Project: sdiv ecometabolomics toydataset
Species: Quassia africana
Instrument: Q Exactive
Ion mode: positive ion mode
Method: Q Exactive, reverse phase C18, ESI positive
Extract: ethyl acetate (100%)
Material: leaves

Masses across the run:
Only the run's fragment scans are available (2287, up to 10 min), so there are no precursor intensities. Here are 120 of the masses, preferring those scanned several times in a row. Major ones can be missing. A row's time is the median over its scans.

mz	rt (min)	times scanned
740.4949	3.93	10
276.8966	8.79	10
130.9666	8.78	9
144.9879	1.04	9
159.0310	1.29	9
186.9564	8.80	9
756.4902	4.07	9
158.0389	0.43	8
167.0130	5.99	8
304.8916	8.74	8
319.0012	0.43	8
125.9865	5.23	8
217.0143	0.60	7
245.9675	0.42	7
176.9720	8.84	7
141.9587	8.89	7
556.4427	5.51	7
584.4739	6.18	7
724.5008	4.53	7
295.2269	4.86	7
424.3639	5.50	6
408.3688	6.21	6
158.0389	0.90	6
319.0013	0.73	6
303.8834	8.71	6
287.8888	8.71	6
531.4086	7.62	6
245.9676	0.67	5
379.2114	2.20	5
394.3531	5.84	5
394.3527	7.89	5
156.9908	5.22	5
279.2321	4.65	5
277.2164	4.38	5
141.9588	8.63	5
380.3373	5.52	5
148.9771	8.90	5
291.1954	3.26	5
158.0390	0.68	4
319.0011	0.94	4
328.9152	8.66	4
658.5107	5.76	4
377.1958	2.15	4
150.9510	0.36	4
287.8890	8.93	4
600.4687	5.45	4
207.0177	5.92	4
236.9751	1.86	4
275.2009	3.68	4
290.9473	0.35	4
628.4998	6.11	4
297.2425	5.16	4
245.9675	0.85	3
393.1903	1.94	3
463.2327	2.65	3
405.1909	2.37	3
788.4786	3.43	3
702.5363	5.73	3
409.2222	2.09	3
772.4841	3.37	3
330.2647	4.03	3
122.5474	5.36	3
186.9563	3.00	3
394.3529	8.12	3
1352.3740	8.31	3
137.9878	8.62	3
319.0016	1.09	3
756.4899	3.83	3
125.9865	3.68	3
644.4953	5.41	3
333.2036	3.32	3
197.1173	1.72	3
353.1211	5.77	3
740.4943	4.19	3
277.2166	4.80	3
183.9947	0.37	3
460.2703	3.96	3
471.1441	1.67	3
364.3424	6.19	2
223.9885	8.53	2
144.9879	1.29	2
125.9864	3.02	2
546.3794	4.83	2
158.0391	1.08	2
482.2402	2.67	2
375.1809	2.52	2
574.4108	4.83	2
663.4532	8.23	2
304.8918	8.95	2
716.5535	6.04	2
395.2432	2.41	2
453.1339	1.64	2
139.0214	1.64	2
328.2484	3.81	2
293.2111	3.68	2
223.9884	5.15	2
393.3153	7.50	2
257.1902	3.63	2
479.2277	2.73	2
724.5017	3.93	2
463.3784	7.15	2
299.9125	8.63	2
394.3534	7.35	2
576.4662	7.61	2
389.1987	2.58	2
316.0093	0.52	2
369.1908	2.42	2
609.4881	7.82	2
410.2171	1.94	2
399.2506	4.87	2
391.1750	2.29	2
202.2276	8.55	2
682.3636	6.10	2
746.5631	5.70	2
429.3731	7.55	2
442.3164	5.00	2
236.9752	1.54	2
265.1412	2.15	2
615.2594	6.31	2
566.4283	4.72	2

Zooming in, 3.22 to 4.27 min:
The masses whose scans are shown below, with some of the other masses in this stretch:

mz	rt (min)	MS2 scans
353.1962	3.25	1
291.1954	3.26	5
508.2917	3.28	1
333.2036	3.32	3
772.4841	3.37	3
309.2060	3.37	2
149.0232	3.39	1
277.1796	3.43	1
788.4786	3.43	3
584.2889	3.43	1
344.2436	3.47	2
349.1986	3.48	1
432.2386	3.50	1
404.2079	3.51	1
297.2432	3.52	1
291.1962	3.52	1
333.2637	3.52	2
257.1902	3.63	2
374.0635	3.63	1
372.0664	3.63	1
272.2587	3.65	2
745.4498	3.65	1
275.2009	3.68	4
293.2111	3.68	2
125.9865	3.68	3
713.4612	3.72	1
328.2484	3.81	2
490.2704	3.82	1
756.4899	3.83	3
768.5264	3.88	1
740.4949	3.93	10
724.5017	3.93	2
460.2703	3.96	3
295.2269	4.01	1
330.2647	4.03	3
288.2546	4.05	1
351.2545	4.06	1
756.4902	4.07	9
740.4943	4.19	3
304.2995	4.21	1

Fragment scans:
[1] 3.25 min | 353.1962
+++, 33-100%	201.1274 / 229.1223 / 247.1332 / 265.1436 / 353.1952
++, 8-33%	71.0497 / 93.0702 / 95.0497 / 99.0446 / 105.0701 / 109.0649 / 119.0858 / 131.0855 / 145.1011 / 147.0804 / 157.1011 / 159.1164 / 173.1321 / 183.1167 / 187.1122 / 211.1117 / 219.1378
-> Likely formula C19H28O6 ([M+H]+, ion C19H29O6+). Estimated probability 0.80. Class: Prenol lipids.
Peak formulas, by exact mass: 71.0497 C4H7O+ | 93.0702 C7H9+ | 95.0497 C6H7O+ | 99.0446 C5H7O2+ | 105.0701 C8H9+ | 109.0649 C7H9O+ | 119.0858 C9H11+ | 131.0855 C10H11+ | 145.1011 C11H13+ | 147.0804 C10H11O+ | 157.1011 C12H13+ | 159.1164 C12H15+ | 173.1321 C13H17+ | 183.1167 C14H15+ | 187.1122 C13H15O+ | 201.1274 C14H17O+ | 219.1378 C14H19O2+ | 247.1332 C15H19O3+ | 265.1436 C15H21O4+ (C4H8O2 lost) | 353.1952 precursor
Possible structures for C19H28O6 [M+H]+ (probability): 39% Tirotundin, C=C1C(=O)OC2CC(C)C3(O)CCC(C)(CC(OC(=O)C(C)C)C12)O3 | 7% CC1=C2C3OC(=O)C(C)C3C(OC(=O)C(C)C)CC(C)(O)C2CC1O | 54% none of these

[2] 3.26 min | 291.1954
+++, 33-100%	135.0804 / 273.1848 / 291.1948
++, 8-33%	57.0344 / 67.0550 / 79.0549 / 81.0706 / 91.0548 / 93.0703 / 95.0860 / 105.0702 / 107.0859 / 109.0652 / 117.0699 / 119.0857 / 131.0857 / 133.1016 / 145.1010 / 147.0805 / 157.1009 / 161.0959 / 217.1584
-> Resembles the [M+H-2H2O]+ spectrum of FA 18:2;O3 (m/z 293.2111); the precursor differs by -H2. That gives C18H27O3+. Treat the relationship as a lead only.
Peak formulas, by exact mass: 67.0550 C5H7+ | 79.0549 C6H7+ | 81.0706 C6H9+ | 91.0548 C7H7+ | 93.0703 C7H9+ | 95.0860 C7H11+ | 105.0702 C8H9+ | 107.0859 C8H11+ | 109.0652 C7H9O+ | 117.0699 C9H9+ | 119.0857 C9H11+ | 131.0857 C10H11+ | 133.1016 C10H13+ | 135.0804 C9H11O+ | 145.1010 C11H13+ | 147.0805 C10H11O+ | 157.1009 C12H13+ | 161.0959 C11H13O+ | 273.1848 C18H25O2+ (H2O lost) | 291.1948 precursor

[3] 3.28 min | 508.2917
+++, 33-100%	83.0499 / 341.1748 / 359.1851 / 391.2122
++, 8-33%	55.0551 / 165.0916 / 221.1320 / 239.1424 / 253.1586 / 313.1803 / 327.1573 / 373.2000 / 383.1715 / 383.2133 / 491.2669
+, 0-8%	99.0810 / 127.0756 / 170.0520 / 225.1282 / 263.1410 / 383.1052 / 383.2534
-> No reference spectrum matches. No confident formula.

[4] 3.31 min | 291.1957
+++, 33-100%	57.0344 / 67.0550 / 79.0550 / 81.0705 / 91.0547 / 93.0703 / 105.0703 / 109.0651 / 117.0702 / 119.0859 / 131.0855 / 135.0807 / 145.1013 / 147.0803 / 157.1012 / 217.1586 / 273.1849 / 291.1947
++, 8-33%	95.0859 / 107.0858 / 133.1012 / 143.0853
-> The ion is C18H27O3+. Estimated probability 1.00.
Peak formulas, by exact mass: 57.0344 C3H5O+ | 67.0550 C5H7+ | 79.0550 C6H7+ | 81.0705 C6H9+ | 91.0547 C7H7+ | 93.0703 C7H9+ | 95.0859 C7H11+ | 105.0703 C8H9+ | 107.0858 C8H11+ | 109.0651 C7H9O+ | 117.0702 C9H9+ | 119.0859 C9H11+ | 131.0855 C10H11+ | 133.1012 C10H13+ | 135.0807 C9H11O+ | 143.0853 C11H11+ | 145.1013 C11H13+ | 147.0803 C10H11O+ | 157.1012 C12H13+ | 217.1586 C15H21O+ (C3H6O2 lost) | 273.1849 C18H25O2+ (H2O lost) | 291.1947 precursor

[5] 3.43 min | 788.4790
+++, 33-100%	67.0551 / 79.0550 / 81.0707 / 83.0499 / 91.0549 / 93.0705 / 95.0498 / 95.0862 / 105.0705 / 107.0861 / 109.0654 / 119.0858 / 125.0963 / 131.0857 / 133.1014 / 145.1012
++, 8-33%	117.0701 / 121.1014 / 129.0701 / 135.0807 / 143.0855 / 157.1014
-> Level 3: related to the [M+NH4]+ ion of 26-(Hexopyranosyloxy)-1,21-dihydroxy-9,19-cyclolanost-24-en-3-yl hexopyranoside, CC(=CCCC(CO)C1CCC2(C)C3CCC4C(C)(C)C(OC5OC(CO)C(O)C(O)C5O)CC(O)C45CC35CCC12C)COC1OC(CO)C(O)C(O)C1O, with -C2H4 (-28.0313 Da). Formula C40H66O14, [M+NH4]+. The formula is firmer than the structure.
Peak formulas, by exact mass: 67.0551 C5H7+ | 79.0550 C6H7+ | 81.0707 C6H9+ | 91.0549 C7H7+ | 93.0705 C7H9+ | 95.0498 C6H7O+ | 95.0862 C7H11+ | 105.0705 C8H9+ | 107.0861 C8H11+ | 117.0701 C9H9+ | 119.0858 C9H11+ | 121.1014 C9H13+ | 129.0701 C10H9+ | 131.0857 C10H11+ | 133.1014 C10H13+ | 143.0855 C11H11+ | 145.1012 C11H13+ | 157.1014 C12H13+

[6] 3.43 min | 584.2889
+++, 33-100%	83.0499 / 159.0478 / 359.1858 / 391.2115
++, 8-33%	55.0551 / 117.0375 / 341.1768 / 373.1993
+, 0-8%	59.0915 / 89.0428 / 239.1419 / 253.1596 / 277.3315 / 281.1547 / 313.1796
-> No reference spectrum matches. Tentative formulas, best first: C29H46NO9S+, score 0.30.

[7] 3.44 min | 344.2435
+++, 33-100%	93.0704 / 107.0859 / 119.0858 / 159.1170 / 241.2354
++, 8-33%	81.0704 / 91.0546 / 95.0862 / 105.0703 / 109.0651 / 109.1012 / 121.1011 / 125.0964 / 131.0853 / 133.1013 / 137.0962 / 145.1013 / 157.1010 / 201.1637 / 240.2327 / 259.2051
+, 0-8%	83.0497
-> Ion formula probably C18H34NO5+. Estimated probability 0.70.
Peak formulas, by exact mass: 81.0704 C6H9+ | 83.0497 C5H7O+ | 91.0546 C7H7+ | 93.0704 C7H9+ | 95.0862 C7H11+ | 105.0703 C8H9+ | 107.0859 C8H11+ | 109.0651 C7H9O+ | 109.1012 C8H13+ | 119.0858 C9H11+ | 121.1011 C9H13+ | 125.0964 C8H13O+ | 131.0853 C10H11+ | 133.1013 C10H13+ | 137.0962 C9H13O+ | 145.1013 C11H13+ | 157.1010 C12H13+ | 159.1170 C12H15+ | 201.1637 C15H21+ | 240.2327 C15H30NO+

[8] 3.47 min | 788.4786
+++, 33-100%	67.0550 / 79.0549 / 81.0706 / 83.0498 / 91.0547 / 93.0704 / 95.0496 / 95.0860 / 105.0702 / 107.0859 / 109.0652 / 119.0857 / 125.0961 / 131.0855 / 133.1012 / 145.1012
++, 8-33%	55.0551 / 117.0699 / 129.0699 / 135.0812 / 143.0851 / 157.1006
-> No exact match. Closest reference: 26-(Hexopyranosyloxy)-1,21-dihydroxy-9,19-cyclolanost-24-en-3-yl hexopyranoside, CC(=CCCC(CO)C1CCC2(C)C3CCC4C(C)(C)C(OC5OC(CO)C(O)C(O)C5O)CC(O)C45CC35CCC12C)COC1OC(CO)C(O)C(O)C1O ([M+NH4]+ 816.5104), shifted by -28.0313 (-C2H4). Likely C40H66O14, observed as [M+NH4]+. The link is tentative.
Peak formulas, by exact mass: 55.0551 C4H7+ | 67.0550 C5H7+ | 79.0549 C6H7+ | 81.0706 C6H9+ | 91.0547 C7H7+ | 93.0704 C7H9+ | 95.0496 C6H7O+ | 95.0860 C7H11+ | 105.0702 C8H9+ | 107.0859 C8H11+ | 117.0699 C9H9+ | 119.0857 C9H11+ | 129.0699 C10H9+ | 131.0855 C10H11+ | 133.1012 C10H13+ | 143.0851 C11H11+ | 145.1012 C11H13+

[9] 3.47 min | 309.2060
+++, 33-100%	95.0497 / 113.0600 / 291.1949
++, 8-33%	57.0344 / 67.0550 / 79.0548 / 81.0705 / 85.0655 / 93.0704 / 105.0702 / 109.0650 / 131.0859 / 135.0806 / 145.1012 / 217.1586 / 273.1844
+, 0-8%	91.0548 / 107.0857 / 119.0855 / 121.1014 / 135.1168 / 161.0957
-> The ion is C18H29O4+. Estimated probability 0.97.
Peak formulas, by exact mass: 57.0344 C3H5O+ | 67.0550 C5H7+ | 79.0548 C6H7+ | 81.0705 C6H9+ | 85.0655 C5H9O+ | 91.0548 C7H7+ | 93.0704 C7H9+ | 95.0497 C6H7O+ | 105.0702 C8H9+ | 107.0857 C8H11+ | 109.0650 C7H9O+ | 113.0600 C6H9O2+ | 119.0855 C9H11+ | 121.1014 C9H13+ | 131.0859 C10H11+ | 135.0806 C9H11O+ | 135.1168 C10H15+ | 145.1012 C11H13+ | 161.0957 C11H13O+ | 217.1586 C15H21O+ (C3H8O3 lost)
Possible structures for C18H28O4 [M+H]+ (probability): 11% 9-L1-PhytoP (LMFA02030005), CCC1=C(C=CC(O)CCCCCCCC(=O)O)CCC1=O | 89% none of these

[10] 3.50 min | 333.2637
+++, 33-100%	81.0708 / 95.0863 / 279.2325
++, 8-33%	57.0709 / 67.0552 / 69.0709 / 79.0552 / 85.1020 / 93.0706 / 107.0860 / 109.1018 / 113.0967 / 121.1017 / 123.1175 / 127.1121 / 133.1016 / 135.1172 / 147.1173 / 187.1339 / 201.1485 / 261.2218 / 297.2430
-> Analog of FA 18:1;O2; mass difference +18.0106, +H2O. That gives C18H37O5+. Probably water added: a hydrated form, or a less dehydrated ion of the same compound; the site is not known. The scaffold is a hypothesis.
Peak formulas, by exact mass: 57.0709 C4H9+ | 67.0552 C5H7+ | 69.0709 C5H9+ | 79.0552 C6H7+ | 81.0708 C6H9+ | 85.1020 C6H13+ | 93.0706 C7H9+ | 95.0863 C7H11+ | 107.0860 C8H11+ | 109.1018 C8H13+ | 113.0967 C7H13O+ | 121.1017 C9H13+ | 123.1175 C9H15+ | 127.1121 C8H15O+ | 133.1016 C10H13+ | 135.1172 C10H15+ | 147.1173 C11H15+ | 187.1339 C10H19O3+ | 261.2218 C18H29O+ | 279.2325 C18H31O2+ (3 H2O lost) | 297.2430 C18H33O3+ (2 H2O lost)

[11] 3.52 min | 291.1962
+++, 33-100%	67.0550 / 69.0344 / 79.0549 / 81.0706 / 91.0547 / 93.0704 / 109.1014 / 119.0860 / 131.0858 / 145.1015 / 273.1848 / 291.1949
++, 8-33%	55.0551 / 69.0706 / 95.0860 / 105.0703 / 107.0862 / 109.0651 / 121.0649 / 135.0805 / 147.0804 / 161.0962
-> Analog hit: FA 18:2;O3 | [M+H-2H2O]+ | delta -2.0157 | -H2. That gives C18H27O3+. Treat the relationship as a lead only.
Peak formulas, by exact mass: 55.0551 C4H7+ | 67.0550 C5H7+ | 69.0706 C5H9+ | 79.0549 C6H7+ | 81.0706 C6H9+ | 91.0547 C7H7+ | 93.0704 C7H9+ | 95.0860 C7H11+ | 105.0703 C8H9+ | 107.0862 C8H11+ | 109.0651 C7H9O+ | 109.1014 C8H13+ | 119.0860 C9H11+ | 121.0649 C8H9O+ | 131.0858 C10H11+ | 135.0805 C9H11O+ | 145.1015 C11H13+ | 147.0804 C10H11O+ | 161.0962 C11H13O+ | 273.1848 C18H25O2+ (H2O lost) | 291.1949 precursor

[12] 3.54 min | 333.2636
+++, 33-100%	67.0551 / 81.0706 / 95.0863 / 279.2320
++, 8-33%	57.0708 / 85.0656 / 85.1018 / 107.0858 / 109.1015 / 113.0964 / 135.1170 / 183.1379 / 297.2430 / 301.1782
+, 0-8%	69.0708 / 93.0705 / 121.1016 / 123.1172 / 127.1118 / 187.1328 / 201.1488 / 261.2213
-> Likely formula C18H36O5 ([M+H]+, ion C18H37O5+). Estimated probability 0.94. Class: Fatty Acyls.
Peak formulas, by exact mass: 57.0708 C4H9+ | 67.0551 C5H7+ | 69.0708 C5H9+ | 81.0706 C6H9+ | 85.0656 C5H9O+ | 85.1018 C6H13+ | 93.0705 C7H9+ | 95.0863 C7H11+ | 107.0858 C8H11+ | 109.1015 C8H13+ | 113.0964 C7H13O+ | 121.1016 C9H13+ | 123.1172 C9H15+ | 127.1118 C8H15O+ | 135.1170 C10H15+ | 183.1379 C11H19O2+ | 187.1328 C10H19O3+ | 201.1488 C11H21O3+ | 261.2213 C18H29O+ | 279.2320 C18H31O2+ (3 H2O lost) | 297.2430 C18H33O3+ (2 H2O lost)
Possible structures for C18H36O5 [M+H]+ (probability): 5% CCCCCC(O)C(O)CC(O)CCCCCCCCC(=O)O (in silico) | 4% 9,10,13-trihydroxystearic acid, CCCCCC(O)CCC(O)C(O)CCCCCCCC(=O)O | 3% 9,12,13-trihydroxyoctadecanoic acid, CCCCCC(O)C(O)CCC(O)CCCCCCCC(=O)O (in silico) | 88% none of these

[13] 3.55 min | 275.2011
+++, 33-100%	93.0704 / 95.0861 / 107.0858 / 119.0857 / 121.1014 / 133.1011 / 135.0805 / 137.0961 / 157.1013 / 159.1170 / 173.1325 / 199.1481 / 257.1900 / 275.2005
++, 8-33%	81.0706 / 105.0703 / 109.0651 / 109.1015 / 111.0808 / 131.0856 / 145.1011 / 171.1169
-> The ion is C18H27O2+. Estimated probability 1.00.
Peak formulas, by exact mass: 81.0706 C6H9+ | 93.0704 C7H9+ | 95.0861 C7H11+ | 105.0703 C8H9+ | 107.0858 C8H11+ | 109.0651 C7H9O+ | 109.1015 C8H13+ | 111.0808 C7H11O+ | 119.0857 C9H11+ | 121.1014 C9H13+ | 131.0856 C10H11+ | 133.1011 C10H13+ | 135.0805 C9H11O+ | 137.0961 C9H13O+ | 145.1011 C11H13+ | 157.1013 C12H13+ | 159.1170 C12H15+ | 171.1169 C13H15+ | 173.1325 C13H17+ | 199.1481 C15H19+ (C3H8O2 lost) | 257.1900 C18H25O+ (H2O lost) | 275.2005 precursor

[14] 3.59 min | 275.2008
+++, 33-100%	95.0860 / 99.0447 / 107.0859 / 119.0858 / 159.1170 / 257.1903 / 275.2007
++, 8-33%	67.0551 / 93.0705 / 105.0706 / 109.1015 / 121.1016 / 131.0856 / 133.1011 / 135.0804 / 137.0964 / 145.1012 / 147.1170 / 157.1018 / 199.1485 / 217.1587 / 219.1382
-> The ion is C18H27O2+. Estimated probability 1.00.
Peak formulas, by exact mass: 67.0551 C5H7+ | 93.0705 C7H9+ | 95.0860 C7H11+ | 99.0447 C5H7O2+ | 105.0706 C8H9+ | 107.0859 C8H11+ | 109.1015 C8H13+ | 119.0858 C9H11+ | 121.1016 C9H13+ | 131.0856 C10H11+ | 133.1011 C10H13+ | 135.0804 C9H11O+ | 137.0964 C9H13O+ | 145.1012 C11H13+ | 147.1170 C11H15+ | 157.1018 C12H13+ | 159.1170 C12H15+ | 199.1485 C15H19+ (C3H8O2 lost) | 217.1587 C15H21O+ (C3H6O lost) | 219.1382 C14H19O2+ (C4H8 lost) | 257.1903 C18H25O+ (H2O lost) | 275.2007 precursor

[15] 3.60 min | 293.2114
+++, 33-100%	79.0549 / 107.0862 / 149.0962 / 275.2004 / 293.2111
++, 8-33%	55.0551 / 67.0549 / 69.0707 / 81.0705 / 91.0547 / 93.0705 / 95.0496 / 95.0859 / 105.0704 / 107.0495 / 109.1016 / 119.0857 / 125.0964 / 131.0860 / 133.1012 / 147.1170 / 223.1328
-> The ion is C18H29O3+. Estimated probability 1.00. Class: Fatty Acyls.
Peak formulas, by exact mass: 55.0551 C4H7+ | 67.0549 C5H7+ | 69.0707 C5H9+ | 79.0549 C6H7+ | 81.0705 C6H9+ | 91.0547 C7H7+ | 93.0705 C7H9+ | 95.0496 C6H7O+ | 95.0859 C7H11+ | 105.0704 C8H9+ | 107.0495 C7H7O+ | 107.0862 C8H11+ | 109.1016 C8H13+ | 119.0857 C9H11+ | 125.0964 C8H13O+ | 131.0860 C10H11+ | 133.1012 C10H13+ | 147.1170 C11H15+ | 149.0962 C10H13O+ | 223.1328 C13H19O3+ (C5H10 lost) | 275.2004 C18H27O2+ (H2O lost) | 293.2111 precursor

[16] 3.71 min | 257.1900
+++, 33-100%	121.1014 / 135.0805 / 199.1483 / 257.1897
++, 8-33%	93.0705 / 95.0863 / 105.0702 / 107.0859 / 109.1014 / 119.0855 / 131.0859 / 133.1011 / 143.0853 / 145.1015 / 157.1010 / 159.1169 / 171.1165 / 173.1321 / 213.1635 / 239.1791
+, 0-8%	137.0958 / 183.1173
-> The ion is C18H25O+. Estimated probability 1.00. Class: Prenol lipids.
Peak formulas, by exact mass: 93.0705 C7H9+ | 95.0863 C7H11+ | 105.0702 C8H9+ | 107.0859 C8H11+ | 109.1014 C8H13+ | 119.0855 C9H11+ | 121.1014 C9H13+ | 131.0859 C10H11+ | 133.1011 C10H13+ | 135.0805 C9H11O+ | 137.0958 C9H13O+ | 143.0853 C11H11+ | 145.1015 C11H13+ | 157.1010 C12H13+ | 159.1169 C12H15+ (C6H10O lost) | 171.1165 C13H15+ (C5H10O lost) | 173.1321 C13H17+ (C5H8O lost) | 183.1173 C14H15+ (C4H10O lost) | 199.1483 C15H19+ (C3H6O lost) | 257.1897 precursor

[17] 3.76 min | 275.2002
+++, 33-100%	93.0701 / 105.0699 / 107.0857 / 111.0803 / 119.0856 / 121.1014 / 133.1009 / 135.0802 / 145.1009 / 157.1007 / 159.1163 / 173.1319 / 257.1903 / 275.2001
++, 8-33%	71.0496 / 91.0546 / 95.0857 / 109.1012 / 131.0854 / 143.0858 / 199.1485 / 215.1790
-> The ion is C18H27O2+. Estimated probability 1.00. Class: Prenol lipids.
Peak formulas, by exact mass: 71.0496 C4H7O+ | 91.0546 C7H7+ | 93.0701 C7H9+ | 95.0857 C7H11+ | 105.0699 C8H9+ | 107.0857 C8H11+ | 109.1012 C8H13+ | 111.0803 C7H11O+ | 119.0856 C9H11+ | 121.1014 C9H13+ | 131.0854 C10H11+ | 133.1009 C10H13+ | 135.0802 C9H11O+ | 143.0858 C11H11+ | 145.1009 C11H13+ | 199.1485 C15H19+ (C3H8O2 lost) | 257.1903 C18H25O+ (H2O lost) | 275.2001 precursor

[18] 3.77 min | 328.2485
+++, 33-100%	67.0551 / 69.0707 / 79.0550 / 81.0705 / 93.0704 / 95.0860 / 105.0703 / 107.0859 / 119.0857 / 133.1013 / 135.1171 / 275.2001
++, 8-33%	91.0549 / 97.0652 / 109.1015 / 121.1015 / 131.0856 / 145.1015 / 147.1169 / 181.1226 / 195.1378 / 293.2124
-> Likely formula C18H30O4 ([M+NH4]+, ion C18H34NO4+). Estimated probability 0.89.
Peak formulas, by exact mass: 67.0551 C5H7+ | 69.0707 C5H9+ | 79.0550 C6H7+ | 81.0705 C6H9+ | 91.0549 C7H7+ | 93.0704 C7H9+ | 95.0860 C7H11+ | 97.0652 C6H9O+ | 105.0703 C8H9+ | 107.0859 C8H11+ | 109.1015 C8H13+ | 119.0857 C9H11+ | 121.1015 C9H13+ | 131.0856 C10H11+ | 133.1013 C10H13+ | 135.1171 C10H15+ | 145.1015 C11H13+ | 147.1169 C11H15+ | 181.1226 C11H17O2+ | 195.1378 C12H19O2+ | 293.2124 C18H29O3+ (H2O + NH3 lost)

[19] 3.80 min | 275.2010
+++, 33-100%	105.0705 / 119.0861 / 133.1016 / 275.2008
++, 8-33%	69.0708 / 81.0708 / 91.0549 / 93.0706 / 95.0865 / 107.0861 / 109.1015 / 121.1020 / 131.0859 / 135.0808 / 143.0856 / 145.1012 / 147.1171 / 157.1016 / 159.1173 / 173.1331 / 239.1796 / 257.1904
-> The ion is C18H27O2+. Estimated probability 1.00. Class: Fatty Acyls.
Peak formulas, by exact mass: 69.0708 C5H9+ | 81.0708 C6H9+ | 91.0549 C7H7+ | 93.0706 C7H9+ | 95.0865 C7H11+ | 105.0705 C8H9+ | 107.0861 C8H11+ | 109.1015 C8H13+ | 119.0861 C9H11+ | 121.1020 C9H13+ | 131.0859 C10H11+ | 133.1016 C10H13+ | 135.0808 C9H11O+ | 143.0856 C11H11+ | 145.1012 C11H13+ | 147.1171 C11H15+ | 157.1016 C12H13+ | 159.1173 C12H15+ | 173.1331 C13H17+ | 239.1796 C18H23+ (2 H2O lost) | 257.1904 C18H25O+ (H2O lost) | 275.2008 precursor

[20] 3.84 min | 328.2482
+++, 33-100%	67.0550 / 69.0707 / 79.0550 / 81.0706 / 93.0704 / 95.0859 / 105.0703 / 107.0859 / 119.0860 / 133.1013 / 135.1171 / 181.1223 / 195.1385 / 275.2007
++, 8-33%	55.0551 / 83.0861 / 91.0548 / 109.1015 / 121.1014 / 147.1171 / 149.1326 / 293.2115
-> The ion is C18H34NO4+. Estimated probability 1.00.
Peak formulas, by exact mass: 55.0551 C4H7+ | 67.0550 C5H7+ | 69.0707 C5H9+ | 79.0550 C6H7+ | 81.0706 C6H9+ | 83.0861 C6H11+ | 91.0548 C7H7+ | 93.0704 C7H9+ | 95.0859 C7H11+ | 105.0703 C8H9+ | 107.0859 C8H11+ | 109.1015 C8H13+ | 119.0860 C9H11+ | 121.1014 C9H13+ | 133.1013 C10H13+ | 135.1171 C10H15+ | 147.1171 C11H15+ | 149.1326 C11H17+ | 181.1223 C11H17O2+ | 195.1385 C12H19O2+ | 275.2007 C18H27O2+ (2 H2O + NH3 lost) | 293.2115 C18H29O3+ (H2O + NH3 lost)

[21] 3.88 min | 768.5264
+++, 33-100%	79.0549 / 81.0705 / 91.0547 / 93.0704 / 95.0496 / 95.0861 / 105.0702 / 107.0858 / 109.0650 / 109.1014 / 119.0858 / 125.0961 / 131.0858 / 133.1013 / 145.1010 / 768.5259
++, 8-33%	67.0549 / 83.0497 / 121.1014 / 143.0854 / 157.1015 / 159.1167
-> Ion formula probably C42H74NO11+. Estimated probability 0.84.
Peak formulas, by exact mass: 67.0549 C5H7+ | 79.0549 C6H7+ | 81.0705 C6H9+ | 83.0497 C5H7O+ | 91.0547 C7H7+ | 93.0704 C7H9+ | 95.0496 C6H7O+ | 95.0861 C7H11+ | 105.0702 C8H9+ | 107.0858 C8H11+ | 109.0650 C7H9O+ | 109.1014 C8H13+ | 119.0858 C9H11+ | 121.1014 C9H13+ | 125.0961 C8H13O+ | 131.0858 C10H11+ | 133.1013 C10H13+ | 143.0854 C11H11+ | 145.1010 C11H13+ | 157.1015 C12H13+ | 159.1167 C12H15+ | 768.5259 precursor

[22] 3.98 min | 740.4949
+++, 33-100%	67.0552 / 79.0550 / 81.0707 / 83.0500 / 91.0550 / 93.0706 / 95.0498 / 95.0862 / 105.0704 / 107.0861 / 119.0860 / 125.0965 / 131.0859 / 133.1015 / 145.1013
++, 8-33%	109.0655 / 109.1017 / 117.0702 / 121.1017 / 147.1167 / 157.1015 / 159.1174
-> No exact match. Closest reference: a known compound, CC(CCC(O)C(C)(C)O)C1CCC2(C)C3CCC4C(C)(C(=O)OC5OC(CO)C(O)C(O)C5O)C(O)CC(O)C45CC35CCC12C ([M+NH4]+ 686.4474), shifted by +54.0470 (+C4H6). Likely C40H66O11, observed as [M+NH4]+. Treat the relationship as a lead only.
Peak formulas, by exact mass: 67.0552 C5H7+ | 79.0550 C6H7+ | 81.0707 C6H9+ | 91.0550 C7H7+ | 93.0706 C7H9+ | 95.0862 C7H11+ | 105.0704 C8H9+ | 107.0861 C8H11+ | 109.1017 C8H13+ | 117.0702 C9H9+ | 119.0860 C9H11+ | 121.1017 C9H13+ | 131.0859 C10H11+ | 133.1015 C10H13+ | 145.1013 C11H13+ | 147.1167 C11H15+ | 157.1015 C12H13+ | 159.1174 C12H15+

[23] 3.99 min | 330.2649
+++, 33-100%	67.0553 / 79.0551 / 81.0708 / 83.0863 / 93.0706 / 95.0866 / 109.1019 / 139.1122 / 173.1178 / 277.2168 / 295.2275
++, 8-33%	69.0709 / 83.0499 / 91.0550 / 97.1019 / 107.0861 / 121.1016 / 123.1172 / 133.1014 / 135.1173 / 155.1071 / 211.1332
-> Likely formula C18H32O4 ([M+NH4]+, ion C18H36NO4+). Estimated probability 0.98.
Peak formulas, by exact mass: 67.0553 C5H7+ | 69.0709 C5H9+ | 79.0551 C6H7+ | 81.0708 C6H9+ | 83.0499 C5H7O+ | 83.0863 C6H11+ | 91.0550 C7H7+ | 93.0706 C7H9+ | 95.0866 C7H11+ | 97.1019 C7H13+ | 107.0861 C8H11+ | 109.1019 C8H13+ | 121.1016 C9H13+ | 123.1172 C9H15+ | 133.1014 C10H13+ | 135.1173 C10H15+ | 139.1122 C9H15O+ | 155.1071 C9H15O2+ | 173.1178 C9H17O3+ | 277.2168 C18H29O2+ (2 H2O + NH3 lost) | 295.2275 C18H31O3+ (H2O + NH3 lost)

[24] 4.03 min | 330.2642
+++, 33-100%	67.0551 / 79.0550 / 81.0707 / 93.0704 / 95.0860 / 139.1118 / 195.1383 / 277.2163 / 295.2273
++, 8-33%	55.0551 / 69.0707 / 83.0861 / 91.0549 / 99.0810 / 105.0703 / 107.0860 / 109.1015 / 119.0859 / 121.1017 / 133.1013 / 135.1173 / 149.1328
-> Likely formula C18H32O4 ([M+NH4]+, ion C18H36NO4+). Estimated probability 0.96.
Peak formulas, by exact mass: 55.0551 C4H7+ | 67.0551 C5H7+ | 69.0707 C5H9+ | 79.0550 C6H7+ | 81.0707 C6H9+ | 83.0861 C6H11+ | 91.0549 C7H7+ | 93.0704 C7H9+ | 95.0860 C7H11+ | 99.0810 C6H11O+ | 105.0703 C8H9+ | 107.0860 C8H11+ | 109.1015 C8H13+ | 119.0859 C9H11+ | 121.1017 C9H13+ | 133.1013 C10H13+ | 135.1173 C10H15+ | 139.1118 C9H15O+ | 149.1328 C11H17+ | 277.2163 C18H29O2+ (2 H2O + NH3 lost) | 295.2273 C18H31O3+ (H2O + NH3 lost)

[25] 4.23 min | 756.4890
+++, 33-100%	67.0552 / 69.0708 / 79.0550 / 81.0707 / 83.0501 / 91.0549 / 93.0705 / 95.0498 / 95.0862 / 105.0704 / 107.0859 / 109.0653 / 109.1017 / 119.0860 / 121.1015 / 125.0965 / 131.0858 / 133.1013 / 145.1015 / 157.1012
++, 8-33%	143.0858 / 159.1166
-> Likely formula C40H66O12 ([M+NH4]+, ion C40H70NO12+). Estimated probability 0.78.
Peak formulas, by exact mass: 67.0552 C5H7+ | 69.0708 C5H9+ | 79.0550 C6H7+ | 81.0707 C6H9+ | 83.0501 C5H7O+ | 91.0549 C7H7+ | 93.0705 C7H9+ | 95.0498 C6H7O+ | 95.0862 C7H11+ | 105.0704 C8H9+ | 107.0859 C8H11+ | 109.0653 C7H9O+ | 109.1017 C8H13+ | 119.0860 C9H11+ | 121.1015 C9H13+ | 125.0965 C8H13O+ | 131.0858 C10H11+ | 133.1013 C10H13+ | 143.0858 C11H11+ | 145.1015 C11H13+ | 157.1012 C12H13+ | 159.1166 C12H15+

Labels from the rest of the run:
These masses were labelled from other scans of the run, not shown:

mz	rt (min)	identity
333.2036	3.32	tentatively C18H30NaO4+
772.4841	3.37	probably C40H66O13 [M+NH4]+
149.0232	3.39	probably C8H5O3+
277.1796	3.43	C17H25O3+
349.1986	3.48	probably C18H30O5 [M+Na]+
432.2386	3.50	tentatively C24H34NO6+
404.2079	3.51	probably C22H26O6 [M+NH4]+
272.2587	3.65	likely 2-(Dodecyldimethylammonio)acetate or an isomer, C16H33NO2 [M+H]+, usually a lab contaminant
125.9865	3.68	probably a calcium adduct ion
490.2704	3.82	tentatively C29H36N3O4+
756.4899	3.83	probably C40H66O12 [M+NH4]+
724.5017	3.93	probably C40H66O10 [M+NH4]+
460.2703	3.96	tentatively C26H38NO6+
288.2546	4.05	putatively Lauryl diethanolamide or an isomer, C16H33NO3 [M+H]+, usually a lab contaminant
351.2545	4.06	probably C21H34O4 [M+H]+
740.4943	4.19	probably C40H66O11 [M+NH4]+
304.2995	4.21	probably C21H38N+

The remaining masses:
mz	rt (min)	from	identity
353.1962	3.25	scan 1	probably C19H28O6 [M+H]+
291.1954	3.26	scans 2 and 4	C18H27O3+
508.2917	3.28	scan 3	unassigned
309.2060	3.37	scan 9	C18H29O4+
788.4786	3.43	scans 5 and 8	probably C40H66O14 [M+NH4]+
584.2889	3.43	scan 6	unassigned
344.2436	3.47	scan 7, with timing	probably [M+NH4]+ of the molecule that gives 349.1986 (C18H30O5)
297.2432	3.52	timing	probably [M+H-2H2O]+ of the molecule that gives 333.2637 (C18H36O5)
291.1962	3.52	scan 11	C18H27O3+
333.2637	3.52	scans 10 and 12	probably C18H36O5 [M+H]+
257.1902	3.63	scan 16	C18H25O+
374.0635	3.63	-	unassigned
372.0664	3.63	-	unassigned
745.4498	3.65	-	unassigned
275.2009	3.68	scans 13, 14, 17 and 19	C18H27O2+
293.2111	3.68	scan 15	C18H29O3+
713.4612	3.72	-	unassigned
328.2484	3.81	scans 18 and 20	probably C18H30O4 [M+NH4]+
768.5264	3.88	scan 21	tentatively C42H74NO11+
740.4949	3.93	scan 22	probably C40H66O11 [M+NH4]+
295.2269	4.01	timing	probably [M+H-H2O]+ of the molecule that gives 330.2647 (C18H32O4)
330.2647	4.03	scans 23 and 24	probably C18H32O4 [M+NH4]+
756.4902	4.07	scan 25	probably C40H66O12 [M+NH4]+

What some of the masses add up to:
- At 3.48 min, 2 masses probably come from one molecule, C18H30O5: 349.1986 [M+Na]+ and 344.2436 [M+NH4]+.
- At 3.52 min, 2 masses probably come from one molecule, C18H36O5: 333.2637 [M+H]+ and 297.2432 [M+H-2H2O]+.
- At 4.03 min, 2 masses probably come from one molecule, C18H32O4: 330.2647 [M+NH4]+ and 295.2269 [M+H-H2O]+.